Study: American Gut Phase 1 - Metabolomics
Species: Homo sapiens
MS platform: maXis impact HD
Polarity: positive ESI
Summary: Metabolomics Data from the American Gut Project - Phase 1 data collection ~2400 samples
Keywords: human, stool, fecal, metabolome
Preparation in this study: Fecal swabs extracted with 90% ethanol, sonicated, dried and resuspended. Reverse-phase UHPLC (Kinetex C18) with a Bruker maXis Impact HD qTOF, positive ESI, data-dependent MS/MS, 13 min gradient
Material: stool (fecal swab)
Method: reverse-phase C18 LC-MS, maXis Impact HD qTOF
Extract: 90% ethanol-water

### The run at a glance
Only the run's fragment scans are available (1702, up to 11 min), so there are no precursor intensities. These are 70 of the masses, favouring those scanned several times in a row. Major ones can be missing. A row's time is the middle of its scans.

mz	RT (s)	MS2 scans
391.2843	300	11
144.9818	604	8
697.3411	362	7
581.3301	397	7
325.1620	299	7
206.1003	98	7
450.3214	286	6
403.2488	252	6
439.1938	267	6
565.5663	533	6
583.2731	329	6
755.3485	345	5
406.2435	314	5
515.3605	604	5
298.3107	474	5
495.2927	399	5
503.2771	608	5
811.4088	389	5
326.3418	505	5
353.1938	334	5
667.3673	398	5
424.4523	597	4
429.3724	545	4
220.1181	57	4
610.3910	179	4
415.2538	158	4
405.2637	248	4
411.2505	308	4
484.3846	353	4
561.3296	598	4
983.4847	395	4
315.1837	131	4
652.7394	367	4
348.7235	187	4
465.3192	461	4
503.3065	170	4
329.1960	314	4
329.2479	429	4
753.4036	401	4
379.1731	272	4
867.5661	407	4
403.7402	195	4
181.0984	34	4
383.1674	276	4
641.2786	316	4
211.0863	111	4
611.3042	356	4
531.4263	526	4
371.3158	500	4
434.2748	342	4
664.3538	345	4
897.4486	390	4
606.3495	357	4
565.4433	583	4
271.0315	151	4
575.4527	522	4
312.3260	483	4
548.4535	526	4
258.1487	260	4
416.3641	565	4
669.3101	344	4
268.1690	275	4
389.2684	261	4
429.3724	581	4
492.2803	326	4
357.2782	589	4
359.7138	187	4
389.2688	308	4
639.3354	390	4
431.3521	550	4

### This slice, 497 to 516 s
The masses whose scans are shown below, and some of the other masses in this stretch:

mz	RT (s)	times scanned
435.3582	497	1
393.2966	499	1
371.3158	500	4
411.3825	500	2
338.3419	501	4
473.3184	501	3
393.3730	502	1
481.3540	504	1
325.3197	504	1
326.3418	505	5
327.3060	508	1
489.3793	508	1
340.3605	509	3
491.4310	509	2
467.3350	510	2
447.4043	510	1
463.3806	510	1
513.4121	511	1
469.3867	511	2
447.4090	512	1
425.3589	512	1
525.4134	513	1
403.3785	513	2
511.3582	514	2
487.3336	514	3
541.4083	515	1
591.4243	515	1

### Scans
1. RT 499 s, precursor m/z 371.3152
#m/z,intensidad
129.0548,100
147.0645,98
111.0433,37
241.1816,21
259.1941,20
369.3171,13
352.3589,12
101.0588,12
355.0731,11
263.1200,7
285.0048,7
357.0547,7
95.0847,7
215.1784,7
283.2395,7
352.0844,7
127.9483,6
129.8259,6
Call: Ion formula C22H43O4+; adduct and structure open. This scan alone may not settle the call.
Peaks: 95.0847: C7H11+; 101.0588: C5H9O2+; 111.0433: C6H7O2+; 129.0548: C6H9O3+; 147.0645: C6H11O4+

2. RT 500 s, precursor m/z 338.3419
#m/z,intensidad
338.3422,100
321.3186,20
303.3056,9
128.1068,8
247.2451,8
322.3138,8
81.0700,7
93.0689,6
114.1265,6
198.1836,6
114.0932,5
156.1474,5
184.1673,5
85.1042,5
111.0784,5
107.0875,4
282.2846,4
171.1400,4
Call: Ion formula C22H44NO+; adduct and structure open.

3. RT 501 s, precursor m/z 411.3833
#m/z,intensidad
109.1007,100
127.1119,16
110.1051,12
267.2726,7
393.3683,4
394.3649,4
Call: Ion formula probably C26H51O3+. This scan alone may not settle the call.
Peaks: 109.1007: C8H13+; 127.1119: C8H15O+

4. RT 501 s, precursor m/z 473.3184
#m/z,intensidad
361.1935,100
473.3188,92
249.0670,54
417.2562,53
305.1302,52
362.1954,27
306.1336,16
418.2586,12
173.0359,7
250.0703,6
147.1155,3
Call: Ion formula C29H46O3P+; adduct and structure open. This scan alone may not settle the call.

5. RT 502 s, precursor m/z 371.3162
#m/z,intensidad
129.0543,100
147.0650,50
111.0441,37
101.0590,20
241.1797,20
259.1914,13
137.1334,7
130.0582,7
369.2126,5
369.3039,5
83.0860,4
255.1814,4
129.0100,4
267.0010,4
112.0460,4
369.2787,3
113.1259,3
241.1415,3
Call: Tentatively Di(2-ethylhexyl) adipate, CCCCC(CC)COC(=O)CCCCC(=O)OCC(CC)CCCC (C22H42O4, [M+H]+). Class: Fatty Acyls.
Possible structures for C22H42O4 [M+H]+ (probability): Di(2-ethylhexyl) adipate, CCCCC(CC)COC(=O)CCCCC(=O)OCC(CC)CCCC: 0.69; bis(2,2,4-trimethylpentyl) hexanedioate, CC(C)CC(C)(C)COC(=O)CCCCC(=O)OCC(C)(C)CC(C)C: 0.05; Dioctyl adipate, CCCCCCCCOC(=O)CCCCC(=O)OCCCCCCCC: 0.04; other: 0.22
Peaks: 83.0860: C6H11+; 101.0590: C5H9O2+; 111.0441: C6H7O2+; 129.0543: C6H9O3+; 147.0650: C6H11O4+; 241.1797: C14H25O3+

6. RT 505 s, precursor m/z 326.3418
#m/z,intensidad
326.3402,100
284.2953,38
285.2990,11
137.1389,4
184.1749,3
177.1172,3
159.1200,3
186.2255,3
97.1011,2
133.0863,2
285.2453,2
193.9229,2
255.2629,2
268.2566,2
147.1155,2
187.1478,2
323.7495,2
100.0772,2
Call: Ion formula probably C21H44NO+.

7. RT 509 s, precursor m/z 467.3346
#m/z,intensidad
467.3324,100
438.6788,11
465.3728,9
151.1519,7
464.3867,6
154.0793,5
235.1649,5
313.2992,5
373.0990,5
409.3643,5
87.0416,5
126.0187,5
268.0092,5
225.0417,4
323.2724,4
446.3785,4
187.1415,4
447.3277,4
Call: Ion formula probably C25H48NaO6+. Another ion of the same compound would help confirm this.

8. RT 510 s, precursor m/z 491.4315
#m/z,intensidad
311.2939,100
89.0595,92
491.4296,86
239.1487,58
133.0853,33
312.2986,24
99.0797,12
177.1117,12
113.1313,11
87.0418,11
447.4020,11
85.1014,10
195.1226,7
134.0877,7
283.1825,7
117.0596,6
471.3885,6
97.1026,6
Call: Ion formula C28H59O6+; adduct and structure open. Class: Organooxygen compounds.
Peaks: 85.1014: C6H13+; 99.0797: C6H11O+; 113.1313: C8H17+; 195.1226: C8H19O5+; 239.1487: C10H23O6+; 447.4020: C26H55O5+; 491.4296: C28H59O6+ (precursor)

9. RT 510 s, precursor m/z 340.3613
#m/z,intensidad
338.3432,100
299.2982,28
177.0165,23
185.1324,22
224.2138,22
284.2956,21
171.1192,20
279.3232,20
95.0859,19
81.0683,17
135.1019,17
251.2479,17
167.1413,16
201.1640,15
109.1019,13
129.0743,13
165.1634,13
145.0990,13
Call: Small ions: 95.0859 C7H11+.

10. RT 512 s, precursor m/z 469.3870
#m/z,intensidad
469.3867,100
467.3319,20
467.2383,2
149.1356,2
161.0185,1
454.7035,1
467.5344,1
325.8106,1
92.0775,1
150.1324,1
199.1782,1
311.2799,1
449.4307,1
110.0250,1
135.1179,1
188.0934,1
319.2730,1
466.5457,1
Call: Ion formula probably C26H54NaO5+. Another ion of the same compound would help confirm this.

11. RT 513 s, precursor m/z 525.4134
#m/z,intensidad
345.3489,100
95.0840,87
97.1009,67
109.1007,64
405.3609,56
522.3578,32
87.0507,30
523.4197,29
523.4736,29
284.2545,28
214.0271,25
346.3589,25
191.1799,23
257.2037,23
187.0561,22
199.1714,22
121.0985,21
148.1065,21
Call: Neutral losses: C6H12O6 to 345.3489. Small ions: 109.1007 C8H13+, 97.1009 C7H13+.

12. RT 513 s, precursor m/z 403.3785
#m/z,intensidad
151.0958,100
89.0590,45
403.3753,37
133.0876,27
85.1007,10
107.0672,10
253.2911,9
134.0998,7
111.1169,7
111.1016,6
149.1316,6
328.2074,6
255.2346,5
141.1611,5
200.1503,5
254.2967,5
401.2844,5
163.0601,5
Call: C24H51O4+; most likely C24H50O4 as [M+H]+. No structure assigned. This scan alone may not settle the call.
Possible structures for C24H50O4 [M+H]+ (probability): 2-[2-(2-octadecoxyethoxy)ethoxy]ethanol, CCCCCCCCCCCCCCCCCCOCCOCCOCCO: 0.31; other: 0.69
Peaks: 85.1007: C6H13+; 111.1169: C8H15+; 149.1316: C11H17+; 151.0958: C6H15O4+; 403.3753: C24H51O4+ (precursor)

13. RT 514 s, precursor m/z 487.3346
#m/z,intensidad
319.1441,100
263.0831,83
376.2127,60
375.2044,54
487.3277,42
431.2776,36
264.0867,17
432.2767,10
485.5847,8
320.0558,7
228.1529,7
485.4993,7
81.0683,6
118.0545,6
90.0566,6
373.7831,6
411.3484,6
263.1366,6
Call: Ion formula probably C30H48O3P+. This scan alone may not settle the call.
Peaks: 263.0831: C14H16O3P+; 319.1441: C18H24O3P+; 432.2767: C26H41O3P+•; 487.3277: C30H48O3P+ (precursor)

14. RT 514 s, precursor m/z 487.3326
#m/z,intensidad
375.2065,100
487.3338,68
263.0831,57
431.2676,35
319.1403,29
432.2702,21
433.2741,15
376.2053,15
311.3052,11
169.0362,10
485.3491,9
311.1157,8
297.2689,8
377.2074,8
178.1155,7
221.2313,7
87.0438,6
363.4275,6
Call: Ion formula probably C30H48O3P+. This scan alone may not settle the call.
Peaks: 263.0831: C14H16O3P+; 375.2065: C22H32O3P+; 487.3338: C30H48O3P+ (precursor)

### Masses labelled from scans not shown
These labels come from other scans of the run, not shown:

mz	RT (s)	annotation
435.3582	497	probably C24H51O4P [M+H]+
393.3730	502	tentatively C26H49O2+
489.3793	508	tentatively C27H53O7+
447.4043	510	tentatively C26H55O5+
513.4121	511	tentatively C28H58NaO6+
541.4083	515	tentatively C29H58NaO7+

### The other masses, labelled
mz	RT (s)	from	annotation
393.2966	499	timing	probably [M+Na]+ of the molecule that gives 371.3158 (tentatively Di(2-ethylhexyl) adipate), usually a lab contaminant
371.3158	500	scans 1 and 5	tentatively Di(2-ethylhexyl) adipate, C22H42O4 [M+H]+, usually a lab contaminant
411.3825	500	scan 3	tentatively C26H51O3+
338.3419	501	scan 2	probably C22H44NO+
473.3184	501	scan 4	probably C29H46O3P+
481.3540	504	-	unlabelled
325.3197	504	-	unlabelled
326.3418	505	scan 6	tentatively C21H44NO+
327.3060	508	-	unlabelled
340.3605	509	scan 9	unlabelled
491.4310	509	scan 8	C28H59O6+
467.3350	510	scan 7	tentatively C25H48NaO6+
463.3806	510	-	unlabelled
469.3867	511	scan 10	tentatively C26H54NaO5+
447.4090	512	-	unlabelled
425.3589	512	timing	probably [M+Na]+ of the molecule that gives 403.3785 (C24H50O4)
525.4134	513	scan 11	unlabelled
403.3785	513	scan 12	probably C24H50O4 [M+H]+
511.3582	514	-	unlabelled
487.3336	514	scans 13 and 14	tentatively C30H48O3P+
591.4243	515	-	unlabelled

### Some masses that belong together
- At 500 s, 2 masses probably come from one molecule, tentatively Di(2-ethylhexyl) adipate (C22H42O4), usually a lab contaminant: 371.3158 [M+H]+ and 393.2966 [M+Na]+.
- At 513 s, 2 masses probably come from one molecule, C24H50O4: 403.3785 [M+H]+ and 425.3589 [M+Na]+.